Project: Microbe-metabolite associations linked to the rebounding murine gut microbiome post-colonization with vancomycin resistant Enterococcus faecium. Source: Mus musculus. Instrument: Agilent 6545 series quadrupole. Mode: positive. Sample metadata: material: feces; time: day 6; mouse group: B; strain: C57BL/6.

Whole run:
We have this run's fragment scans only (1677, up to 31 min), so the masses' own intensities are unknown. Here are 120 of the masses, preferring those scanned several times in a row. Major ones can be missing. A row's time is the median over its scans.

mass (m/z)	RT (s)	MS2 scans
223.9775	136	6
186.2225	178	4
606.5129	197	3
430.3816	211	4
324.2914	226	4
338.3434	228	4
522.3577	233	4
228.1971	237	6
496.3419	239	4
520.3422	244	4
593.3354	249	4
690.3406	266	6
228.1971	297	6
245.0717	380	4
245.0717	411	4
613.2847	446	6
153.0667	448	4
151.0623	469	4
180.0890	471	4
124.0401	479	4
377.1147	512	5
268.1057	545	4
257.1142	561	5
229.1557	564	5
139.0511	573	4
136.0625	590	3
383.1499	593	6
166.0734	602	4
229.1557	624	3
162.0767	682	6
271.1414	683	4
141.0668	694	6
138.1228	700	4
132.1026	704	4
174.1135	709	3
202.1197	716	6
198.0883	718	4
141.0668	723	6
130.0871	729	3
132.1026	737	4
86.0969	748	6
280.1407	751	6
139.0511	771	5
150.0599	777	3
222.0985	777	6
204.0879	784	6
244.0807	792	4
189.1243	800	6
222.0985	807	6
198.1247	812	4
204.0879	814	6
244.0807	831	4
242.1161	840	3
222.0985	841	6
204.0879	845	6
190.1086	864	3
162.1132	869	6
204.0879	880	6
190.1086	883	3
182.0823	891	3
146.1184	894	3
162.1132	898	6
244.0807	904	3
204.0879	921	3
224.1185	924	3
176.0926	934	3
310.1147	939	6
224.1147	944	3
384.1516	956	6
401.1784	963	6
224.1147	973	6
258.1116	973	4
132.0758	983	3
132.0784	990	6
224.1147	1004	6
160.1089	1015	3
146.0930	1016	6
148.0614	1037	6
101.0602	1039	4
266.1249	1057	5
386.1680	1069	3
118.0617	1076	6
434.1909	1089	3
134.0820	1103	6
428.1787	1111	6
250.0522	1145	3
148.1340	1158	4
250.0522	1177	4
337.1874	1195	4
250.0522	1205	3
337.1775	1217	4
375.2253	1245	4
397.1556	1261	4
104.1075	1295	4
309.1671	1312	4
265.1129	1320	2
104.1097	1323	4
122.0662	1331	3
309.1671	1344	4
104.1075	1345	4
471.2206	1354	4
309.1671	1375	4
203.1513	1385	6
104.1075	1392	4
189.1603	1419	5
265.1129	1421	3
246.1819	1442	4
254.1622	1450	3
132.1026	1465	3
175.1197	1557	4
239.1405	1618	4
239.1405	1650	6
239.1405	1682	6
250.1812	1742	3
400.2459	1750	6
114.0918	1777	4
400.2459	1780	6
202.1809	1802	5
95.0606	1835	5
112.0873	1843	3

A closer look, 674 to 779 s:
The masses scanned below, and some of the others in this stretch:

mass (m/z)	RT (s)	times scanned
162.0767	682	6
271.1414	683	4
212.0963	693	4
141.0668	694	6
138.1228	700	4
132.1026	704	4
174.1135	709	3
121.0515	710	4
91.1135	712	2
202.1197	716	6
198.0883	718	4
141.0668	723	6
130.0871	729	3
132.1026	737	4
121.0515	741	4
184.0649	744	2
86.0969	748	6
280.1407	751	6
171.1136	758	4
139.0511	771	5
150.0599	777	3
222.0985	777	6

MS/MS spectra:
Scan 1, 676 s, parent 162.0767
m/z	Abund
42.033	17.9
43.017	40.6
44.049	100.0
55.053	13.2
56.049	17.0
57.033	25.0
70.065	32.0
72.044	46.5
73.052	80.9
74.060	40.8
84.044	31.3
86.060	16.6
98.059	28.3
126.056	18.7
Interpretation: Fragments: 74.060 C3H8NO+, 72.044 C3H6NO+, 44.049 C2H6N+. Ion formula C6H12NO4+; adduct and structure open. Confidence 0.99.

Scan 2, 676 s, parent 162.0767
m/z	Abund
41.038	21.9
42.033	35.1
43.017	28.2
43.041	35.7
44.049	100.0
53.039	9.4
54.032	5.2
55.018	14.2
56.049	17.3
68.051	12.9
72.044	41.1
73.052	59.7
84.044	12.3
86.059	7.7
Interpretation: Fragment formulas: 72.044 C3H6NO+, 44.049 C2H6N+. Ion formula C6H12NO4+; adduct and structure open. Confidence 0.99.

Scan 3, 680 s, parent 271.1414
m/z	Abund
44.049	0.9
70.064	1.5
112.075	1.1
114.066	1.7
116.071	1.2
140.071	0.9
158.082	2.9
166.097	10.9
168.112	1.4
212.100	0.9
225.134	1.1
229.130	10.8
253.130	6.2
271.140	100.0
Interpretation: Fragments: 229.130 C9H17N4O3+, 166.097 C8H12N3O+. C11H19N4O4+; most likely C11H18N4O4 as [M+H]+. No structure assigned. Confidence 0.97. Class: Carboxylic acids and derivatives.
Candidates for C11H18N4O4 [M+H]+, with the chance of each:
- CC(=O)NC(CCCN=C1NC(=O)C(C)N1)C(=O)O (in silico) 0.20
- none of these 0.80

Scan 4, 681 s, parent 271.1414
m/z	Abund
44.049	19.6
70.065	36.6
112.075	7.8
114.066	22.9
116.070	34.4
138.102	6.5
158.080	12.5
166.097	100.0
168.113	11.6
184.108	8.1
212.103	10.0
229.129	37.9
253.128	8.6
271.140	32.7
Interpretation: Fragment formulas: 229.129 C9H17N4O3+, 166.097 C8H12N3O+, 116.070 C5H10NO2+, 114.066 C4H8N3O+, 70.065 C4H8N+, 44.049 C2H6N+. C11H19N4O4+; most likely C11H18N4O4 as [M+H]+. No structure assigned. Confidence 0.99. Class: Carboxylic acids and derivatives.
Candidates for C11H18N4O4 [M+H]+, with the chance of each:
- CC(=O)NC(CCCN=C1NC(=O)C(C)N1)C(=O)O (in silico) 0.20
- none of these 0.80

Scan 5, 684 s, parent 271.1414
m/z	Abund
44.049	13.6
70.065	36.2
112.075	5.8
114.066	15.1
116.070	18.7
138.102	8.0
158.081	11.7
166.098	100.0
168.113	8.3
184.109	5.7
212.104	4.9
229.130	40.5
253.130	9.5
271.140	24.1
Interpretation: Fragments: 229.130 C9H17N4O3+, 166.098 C8H12N3O+, 70.065 C4H8N+. C11H19N4O4+; most likely C11H18N4O4 as [M+H]+. No structure assigned. Confidence 0.99.
Candidates for C11H18N4O4 [M+H]+, with the chance of each:
- CC(=O)NC(CCCN=C1NC(=O)C(C)N1)C(=O)O (in silico) 0.20
- none of these 0.80

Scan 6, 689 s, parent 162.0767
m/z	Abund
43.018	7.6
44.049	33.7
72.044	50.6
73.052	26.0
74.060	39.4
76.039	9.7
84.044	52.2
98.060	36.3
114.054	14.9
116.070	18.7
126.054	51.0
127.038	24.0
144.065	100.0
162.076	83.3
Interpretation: Peaks explained: 144.065 C6H10NO3+, 84.044 C4H6NO+. Ion formula C6H12NO4+; adduct and structure open. Confidence 1.00.

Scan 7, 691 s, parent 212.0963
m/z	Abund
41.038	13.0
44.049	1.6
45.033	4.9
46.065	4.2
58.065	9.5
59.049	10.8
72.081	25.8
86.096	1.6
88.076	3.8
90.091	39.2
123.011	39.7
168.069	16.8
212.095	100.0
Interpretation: Peaks explained: 123.011 C3H7O3S+, 90.091 C4H12NO+, 72.081 C4H10N+. Ion formula C7H18NO4S+; adduct and structure open. Confidence 1.00.

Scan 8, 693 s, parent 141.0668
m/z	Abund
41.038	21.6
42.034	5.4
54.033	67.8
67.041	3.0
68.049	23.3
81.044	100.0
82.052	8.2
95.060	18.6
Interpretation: Assigned product ions: 95.060 C5H7N2+, 81.044 C4H5N2+, 68.049 C4H6N+, 54.033 C3H4N+, 42.034 C2H4N+, 41.038 C3H5+. C6H9N2O2+; most likely C6H8N2O2 as [M+H]+. No structure assigned. Confidence 1.00.
Candidates for C6H8N2O2 [M+H]+, with the chance of each:
- imidazole propionate, O=C(O)CCc1c[nH]cn1 0.39
- O=C(O)CC1C=CNC=N1 (in silico) 0.05
- 2-(1,2-dihydropyrazin-2-yl)acetic acid, O=C(O)CC1C=NC=CN1 0.04
- none of these 0.52

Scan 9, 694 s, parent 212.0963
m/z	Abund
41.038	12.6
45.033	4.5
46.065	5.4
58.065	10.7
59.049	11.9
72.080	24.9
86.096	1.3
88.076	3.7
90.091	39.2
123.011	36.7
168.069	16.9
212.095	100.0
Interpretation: Fragments: 123.011 C3H7O3S+, 90.091 C4H12NO+. Ion formula C7H18NO4S+; adduct and structure open. Confidence 1.00. Class: Organic sulfonic acids and derivatives.

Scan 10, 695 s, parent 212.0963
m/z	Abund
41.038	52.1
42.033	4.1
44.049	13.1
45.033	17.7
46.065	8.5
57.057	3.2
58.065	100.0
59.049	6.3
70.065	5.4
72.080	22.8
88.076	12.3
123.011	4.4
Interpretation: Fragments: 72.080 C4H10N+, 58.065 C3H8N+, 41.038 C3H5+. Likely C[N+](C)(CCO)CCCS(=O)(=O)[O-] (C7H18NO4S, [M]+). Confidence 0.81. Class: Organic sulfonic acids and derivatives.
Candidates for C7H17NO4S [M]+, with the chance of each:
- C[N+](C)(CCO)CCCS(=O)(=O)[O-] 0.81
- none of these 0.19

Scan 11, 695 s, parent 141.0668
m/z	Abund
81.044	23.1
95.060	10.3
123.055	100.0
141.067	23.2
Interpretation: Precursor loses H2O to 123.055, CH2O2 to 95.060, C2H4O2 to 81.044. Peaks explained: 123.055 C6H7N2O+, 95.060 C5H7N2+, 81.044 C4H5N2+. [M+H]+ of C6H8N2O2; best candidate, uncertain: imidazole propionate, O=C(O)CCc1c[nH]cn1. Confidence 0.53.
Candidates for C6H8N2O2 [M+H]+, with the chance of each:
- imidazole propionate, O=C(O)CCc1c[nH]cn1 0.53
- 2-(1,2-dihydropyrazin-2-yl)acetic acid, O=C(O)CC1C=NC=CN1 0.05
- none of these 0.42

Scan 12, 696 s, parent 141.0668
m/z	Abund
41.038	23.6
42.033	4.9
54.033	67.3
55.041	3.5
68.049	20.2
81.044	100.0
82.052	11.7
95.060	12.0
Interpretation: Assigned product ions: 81.044 C4H5N2+, 54.033 C3H4N+, 41.038 C3H5+. C6H9N2O2+; most likely C6H8N2O2 as [M+H]+. No structure assigned. Confidence 1.00.
Candidates for C6H8N2O2 [M+H]+, with the chance of each:
- imidazole propionate, O=C(O)CCc1c[nH]cn1 0.39
- O=C(O)CC1C=CNC=N1 (in silico) 0.05
- 2-(1,2-dihydropyrazin-2-yl)acetic acid, O=C(O)CC1C=NC=CN1 0.04
- none of these 0.52

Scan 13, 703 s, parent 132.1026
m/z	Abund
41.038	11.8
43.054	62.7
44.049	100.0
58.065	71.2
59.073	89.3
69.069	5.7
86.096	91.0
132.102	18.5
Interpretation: Precursor loses CH2O2 to 86.096, C3H9NO2 to 41.038. Assigned ions: 86.096 C5H12N+, 69.069 C5H9+, 58.065 C3H8N+, 44.049 C2H6N+, 43.054 C3H7+, 41.038 C3H5+. [M+H]+ of C6H13NO2; a weak lead is Leucine, CC(C)CC(N)C(=O)O or something close to it. Confidence 0.61.

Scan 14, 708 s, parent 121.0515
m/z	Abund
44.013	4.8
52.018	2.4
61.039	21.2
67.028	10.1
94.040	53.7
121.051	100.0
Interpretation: Precursor loses HCN to 94.040. Peaks explained: 94.040 C4H4N3+, 67.028 C3H3N2+, 52.018 C3H2N+. [M+H]+ of C5H4N4; best candidate, uncertain: Purine, c1ncc2nc[nH]c2n1. Confidence 0.68.
Candidates for C5H4N4 [M+H]+, with the chance of each:
- Purine, c1ncc2nc[nH]c2n1 0.68
- 2-(1H-azirin-2-yl)-1,3,5-triazine, C1=C(c2ncncn2)N1 0.11
- 2,4,7,8-tetrazabicyclo[4.2.1]nona-1(8),2,4,6(9)-tetraene, C1=NC=Nc2cc1[nH]n2 0.04
- 1H-pyrrolo[2,3-d]imidazol-5-imine, N=C1C=c2[nH]cnc2=N1 0.04
- none of these 0.13

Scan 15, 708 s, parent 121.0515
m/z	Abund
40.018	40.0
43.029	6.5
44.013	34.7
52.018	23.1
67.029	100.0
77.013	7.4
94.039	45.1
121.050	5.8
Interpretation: Neutral losses: CHN (hydrogen cyanide) to 94.039. Putatively Purine (C5H4N4, [M+H]+): c1ncc2nc[nH]c2n1

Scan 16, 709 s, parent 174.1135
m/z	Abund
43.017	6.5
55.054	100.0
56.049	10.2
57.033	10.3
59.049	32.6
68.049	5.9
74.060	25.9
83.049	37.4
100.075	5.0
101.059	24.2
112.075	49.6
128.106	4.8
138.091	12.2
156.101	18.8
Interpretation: Assigned product ions: 112.075 C6H10NO+, 83.049 C5H7O+, 59.049 C3H7O+, 55.054 C4H7+. C8H16NO3+; most likely C8H15NO3 as [M+H]+. No structure assigned. Confidence 0.72.

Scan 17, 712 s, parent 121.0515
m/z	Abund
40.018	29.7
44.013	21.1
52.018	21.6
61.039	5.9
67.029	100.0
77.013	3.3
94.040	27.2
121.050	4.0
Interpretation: Fragments: 94.040 C4H4N3+, 67.029 C3H3N2+, 52.018 C3H2N+, 40.018 C2H2N+. C5H4N4, seen as [M+H]+. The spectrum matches Purine, c1ncc2nc[nH]c2n1 (MSI level 2). (Imidazopyrimidines)

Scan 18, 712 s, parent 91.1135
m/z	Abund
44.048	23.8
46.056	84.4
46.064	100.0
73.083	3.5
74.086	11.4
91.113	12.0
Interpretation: Precursor loses NH3 to 74.086, C2H7N to 46.056. Formula: undetermined. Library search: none.

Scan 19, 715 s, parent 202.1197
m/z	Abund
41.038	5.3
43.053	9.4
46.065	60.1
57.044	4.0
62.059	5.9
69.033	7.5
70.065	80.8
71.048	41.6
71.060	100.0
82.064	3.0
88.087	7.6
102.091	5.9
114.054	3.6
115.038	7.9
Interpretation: Fragment formulas: 71.060 C3H7N2+, 70.065 C4H8N+. C8H16N3O3+; most likely C8H15N3O3 as [M+H]+. No structure assigned. Confidence 0.96. Class: Carboxylic acids and derivatives.
Candidates for C8H15N3O3 [M+H]+, with the chance of each:
- 2-Oxo-5-(3,3-dimethylguanidine-1-yl)pentanoic acid, CN(C)C(N)=NCCCC(=O)C(=O)O 0.34
- 5-(3,3'-dimethylguanidino)-2-oxopentanoate, CN=C(NC)NCCCC(=O)C(=O)O 0.26
- CN(C)NC=NCCCC(=O)C(=O)O 0.05
- none of these 0.35

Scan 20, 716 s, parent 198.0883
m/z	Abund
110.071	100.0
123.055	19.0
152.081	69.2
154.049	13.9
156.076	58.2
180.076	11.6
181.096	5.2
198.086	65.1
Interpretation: The precursor loses C2H2O (ketene) to 156.076, CH2O2 (formic acid (or H2O + CO)) to 152.081. Diagnostic: 110.071 histidine immonium. Putatively N-Acetylhistidine (C8H11N3O3, [M+H]+): n1c[nH]cc1CC(NC(C)=O)C(=O)O

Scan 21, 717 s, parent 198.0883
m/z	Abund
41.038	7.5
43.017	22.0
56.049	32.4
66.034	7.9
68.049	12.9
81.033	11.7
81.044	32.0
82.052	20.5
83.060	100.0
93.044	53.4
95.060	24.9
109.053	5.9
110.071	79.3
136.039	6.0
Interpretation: Characteristic ions: 110.071 histidine immonium. Formula C8H11N3O3, ion [M+H]+. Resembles N-Acetylhistidine (CC(=O)NC(Cc1c[nH]cn1)C(=O)O) but not peak for peak; possibly an isomer. Belongs to Organic acids and derivatives / Carboxylic acids and derivatives.

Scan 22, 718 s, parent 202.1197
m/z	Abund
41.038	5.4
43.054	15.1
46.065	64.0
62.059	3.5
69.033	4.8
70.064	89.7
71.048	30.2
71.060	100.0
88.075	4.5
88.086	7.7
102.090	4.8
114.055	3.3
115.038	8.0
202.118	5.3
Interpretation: Fragments: 71.060 C3H7N2+, 70.064 C4H8N+. C8H16N3O3+; most likely C8H15N3O3 as [M+H]+. No structure assigned. Confidence 0.96. Class: Carboxylic acids and derivatives.
Candidates for C8H15N3O3 [M+H]+, with the chance of each:
- 2-Oxo-5-(3,3-dimethylguanidine-1-yl)pentanoic acid, CN(C)C(N)=NCCCC(=O)C(=O)O 0.34
- 5-(3,3'-dimethylguanidino)-2-oxopentanoate, CN=C(NC)NCCCC(=O)C(=O)O 0.26
- CN(C)NC=NCCCC(=O)C(=O)O 0.05
- none of these 0.35

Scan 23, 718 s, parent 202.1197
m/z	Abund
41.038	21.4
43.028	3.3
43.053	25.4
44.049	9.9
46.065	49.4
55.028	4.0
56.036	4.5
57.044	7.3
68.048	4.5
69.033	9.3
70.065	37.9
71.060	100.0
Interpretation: Peaks explained: 71.060 C3H7N2+, 70.065 C4H8N+, 46.065 C2H8N+, 43.053 C3H7+. [M+H]+ of C8H15N3O3; best candidate, uncertain: 2-Oxo-5-(3,3-dimethylguanidine-1-yl)pentanoic acid, CN(C)C(N)=NCCCC(=O)C(=O)O. Confidence 0.67. Class: Carboxylic acids and derivatives.
Candidates for C8H15N3O3 [M+H]+, with the chance of each:
- 2-Oxo-5-(3,3-dimethylguanidine-1-yl)pentanoic acid, CN(C)C(N)=NCCCC(=O)C(=O)O 0.67
- CN(C)NC=NCCCC(=O)C(=O)O 0.05
- none of these 0.28

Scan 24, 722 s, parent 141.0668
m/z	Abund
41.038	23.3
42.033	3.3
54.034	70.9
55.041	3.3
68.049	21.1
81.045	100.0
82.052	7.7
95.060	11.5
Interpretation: Fragments: 95.060 C5H7N2+, 81.045 C4H5N2+, 68.049 C4H6N+, 54.034 C3H4N+, 41.038 C3H5+. C6H9N2O2+; most likely C6H8N2O2 as [M+H]+. No structure assigned. Confidence 1.00.
Candidates for C6H8N2O2 [M+H]+, with the chance of each:
- imidazole propionate, O=C(O)CCc1c[nH]cn1 0.39
- O=C(O)CC1C=CNC=N1 (in silico) 0.05
- 2-(1,2-dihydropyrazin-2-yl)acetic acid, O=C(O)CC1C=NC=CN1 0.04
- none of these 0.52

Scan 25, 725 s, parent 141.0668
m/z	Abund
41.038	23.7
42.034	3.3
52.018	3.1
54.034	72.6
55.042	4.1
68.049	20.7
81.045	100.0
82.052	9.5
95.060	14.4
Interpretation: Fragment formulas: 95.060 C5H7N2+, 81.045 C4H5N2+, 68.049 C4H6N+, 54.034 C3H4N+, 41.038 C3H5+. C6H9N2O2+; most likely C6H8N2O2 as [M+H]+. No structure assigned. Confidence 1.00.
Candidates for C6H8N2O2 [M+H]+, with the chance of each:
- imidazole propionate, O=C(O)CCc1c[nH]cn1 0.39
- O=C(O)CC1C=CNC=N1 (in silico) 0.05
- 2-(1,2-dihydropyrazin-2-yl)acetic acid, O=C(O)CC1C=NC=CN1 0.04
- none of these 0.52

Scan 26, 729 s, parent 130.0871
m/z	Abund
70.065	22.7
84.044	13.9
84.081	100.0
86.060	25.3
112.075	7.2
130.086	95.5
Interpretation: Fragments: 112.075 C6H10NO+, 86.060 C4H8NO+, 84.081 C5H10N+, 84.044 C4H6NO+, 70.065 C4H8N+. C6H12NO2+; most likely C6H11NO2 as [M+H]+. No structure assigned. Confidence 0.95.
Candidates for C6H11NO2 [M+H]+, with the chance of each:
- Pipecolic acid, O=C(O)C1CCCCN1 0.36
- none of these 0.64

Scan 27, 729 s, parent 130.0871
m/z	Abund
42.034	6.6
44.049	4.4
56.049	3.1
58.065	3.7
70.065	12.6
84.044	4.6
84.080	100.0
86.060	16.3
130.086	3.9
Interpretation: Fragment formulas: 86.060 C4H8NO+, 84.080 C5H10N+, 70.065 C4H8N+. C6H12NO2+; most likely C6H11NO2 as [M+H]+. No structure assigned. Confidence 0.95. Class: Carboxylic acids and derivatives.
Candidates for C6H11NO2 [M+H]+, with the chance of each:
- Pipecolic acid, O=C(O)C1CCCCN1 0.36
- none of these 0.64

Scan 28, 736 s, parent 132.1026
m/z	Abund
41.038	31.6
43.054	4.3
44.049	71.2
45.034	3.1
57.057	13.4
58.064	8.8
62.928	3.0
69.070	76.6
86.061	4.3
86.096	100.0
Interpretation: Losses: CH2O2 (formic acid (or H2O + CO)) to 86.096, C3H6O2 (methyl acetate or propionic acid) to 58.064, C4H8O2 (C4H8O2) to 44.049. Marker ions: 86.096 leucine/isoleucine immonium. Formula C6H13NO2, ion [M+H]+. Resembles Isoleucine (CCC(C)C(N)C(=O)O) but not peak for peak; possibly an isomer. The spectrum does not separate it from Norleucine (CCCCC(N)C(=O)O).

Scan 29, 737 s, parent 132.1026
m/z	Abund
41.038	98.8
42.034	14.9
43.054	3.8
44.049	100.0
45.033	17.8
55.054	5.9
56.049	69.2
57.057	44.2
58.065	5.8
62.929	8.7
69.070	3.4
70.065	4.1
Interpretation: Assigned ions: 56.049 C3H6N+, 44.049 C2H6N+, 41.038 C3H5+. C6H14NO2+; most likely C6H13NO2 as [M+H]+. No structure assigned. Confidence 0.98. Class: Carboxylic acids and derivatives.
Candidates for C6H13NO2 [M+H]+, with the chance of each:
- Leucine, CC(C)CC(N)C(=O)O 0.40
- Isoleucine, CCC(C)C(N)C(=O)O 0.20
- none of these 0.40

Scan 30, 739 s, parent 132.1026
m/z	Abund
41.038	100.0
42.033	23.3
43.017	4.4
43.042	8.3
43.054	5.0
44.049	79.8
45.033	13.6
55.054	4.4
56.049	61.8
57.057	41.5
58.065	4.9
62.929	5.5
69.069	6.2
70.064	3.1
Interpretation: Peaks explained: 69.069 C5H9+, 56.049 C3H6N+, 45.033 C2H5O+, 44.049 C2H6N+, 42.033 C2H4N+, 41.038 C3H5+. C6H14NO2+; most likely C6H13NO2 as [M+H]+. No structure assigned. Confidence 0.99.
Candidates for C6H13NO2 [M+H]+, with the chance of each:
- Leucine, CC(C)CC(N)C(=O)O 0.40
- Isoleucine, CCC(C)C(N)C(=O)O 0.20
- none of these 0.40

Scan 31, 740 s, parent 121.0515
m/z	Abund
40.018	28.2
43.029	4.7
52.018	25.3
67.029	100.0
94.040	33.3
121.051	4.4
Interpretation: Assigned ions: 94.040 C4H4N3+, 67.029 C3H3N2+, 40.018 C2H2N+. Purine, C5H4N4, [M+H]+, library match (level 2). SMILES c1ncc2nc[nH]c2n1

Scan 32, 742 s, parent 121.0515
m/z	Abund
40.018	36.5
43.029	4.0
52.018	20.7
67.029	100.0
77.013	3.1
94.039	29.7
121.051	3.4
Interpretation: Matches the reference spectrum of Purine. Formula C5H4N4, ion [M+H]+, structure c1ncc2nc[nH]c2n1.

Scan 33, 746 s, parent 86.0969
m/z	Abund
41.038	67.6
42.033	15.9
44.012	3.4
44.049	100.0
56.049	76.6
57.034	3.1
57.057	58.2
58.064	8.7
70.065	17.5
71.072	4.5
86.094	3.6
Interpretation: Fragment formulas: 56.049 C3H6N+, 44.049 C2H6N+, 41.038 C3H5+. C5H12N+; most likely C5H11N as [M+H]+. No structure assigned. Confidence 0.98.

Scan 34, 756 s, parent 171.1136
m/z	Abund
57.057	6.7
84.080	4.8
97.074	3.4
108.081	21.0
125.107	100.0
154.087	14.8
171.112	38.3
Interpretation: Precursor loses NH3 to 154.087, CH2O2 to 125.107. Fragment formulas: 125.107 C7H13N2+, 108.081 C7H10N+. C8H15N2O2+; most likely C8H14N2O2 as [M+H]+. No structure assigned. Confidence 0.90.

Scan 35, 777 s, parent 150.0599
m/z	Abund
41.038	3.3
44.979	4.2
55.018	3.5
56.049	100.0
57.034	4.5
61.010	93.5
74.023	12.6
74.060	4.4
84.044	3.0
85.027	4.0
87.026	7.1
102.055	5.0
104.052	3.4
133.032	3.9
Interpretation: Low-mass fragments fit 102.055 C4H8NO2+, 74.023 C2H4NO2+, 56.049 C3H6N+. Formula: undetermined. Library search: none.

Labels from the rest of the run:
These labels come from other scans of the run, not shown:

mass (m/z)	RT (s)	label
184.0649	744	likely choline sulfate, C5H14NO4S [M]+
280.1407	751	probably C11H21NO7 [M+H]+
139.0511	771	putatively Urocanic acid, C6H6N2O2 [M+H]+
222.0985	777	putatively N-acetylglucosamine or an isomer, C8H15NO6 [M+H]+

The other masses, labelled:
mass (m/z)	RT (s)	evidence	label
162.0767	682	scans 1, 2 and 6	C6H12NO4+
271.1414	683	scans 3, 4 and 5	probably C11H18N4O4 [M+H]+
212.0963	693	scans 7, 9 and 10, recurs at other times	likely C[N+](C)(CCO)CCCS(=O)(=O)[O-], C7H18NO4S [M]+, usually a lab contaminant (perhaps background, or a peak's tail)
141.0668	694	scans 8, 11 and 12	tentatively imidazole propionate, C6H8N2O2 [M+H]+
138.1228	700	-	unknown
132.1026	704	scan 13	tentatively Leucine or an isomer, C6H13NO2 [M+H]+
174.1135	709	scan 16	probably C8H15NO3 [M+H]+
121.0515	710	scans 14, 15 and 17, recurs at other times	putatively Purine, C5H4N4 [M+H]+ (perhaps background, or a peak's tail)
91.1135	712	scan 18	unknown
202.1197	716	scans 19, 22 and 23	tentatively 2-Oxo-5-(3,3-dimethylguanidine-1-yl)pentanoic acid, C8H15N3O3 [M+H]+
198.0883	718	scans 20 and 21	putatively N-Acetylhistidine, C8H11N3O3 [M+H]+
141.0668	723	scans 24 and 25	probably C6H8N2O2 [M+H]+
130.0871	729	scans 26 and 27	probably C6H11NO2 [M+H]+
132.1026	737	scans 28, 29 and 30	tentatively Isoleucine or an isomer, C6H13NO2 [M+H]+
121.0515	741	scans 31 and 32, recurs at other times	putatively Purine, C5H4N4 [M+H]+ (perhaps background, or a peak's tail)
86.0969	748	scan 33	probably C5H11N [M+H]+
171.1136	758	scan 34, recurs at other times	probably C8H14N2O2 [M+H]+ (perhaps background, or a peak's tail)
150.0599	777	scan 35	unknown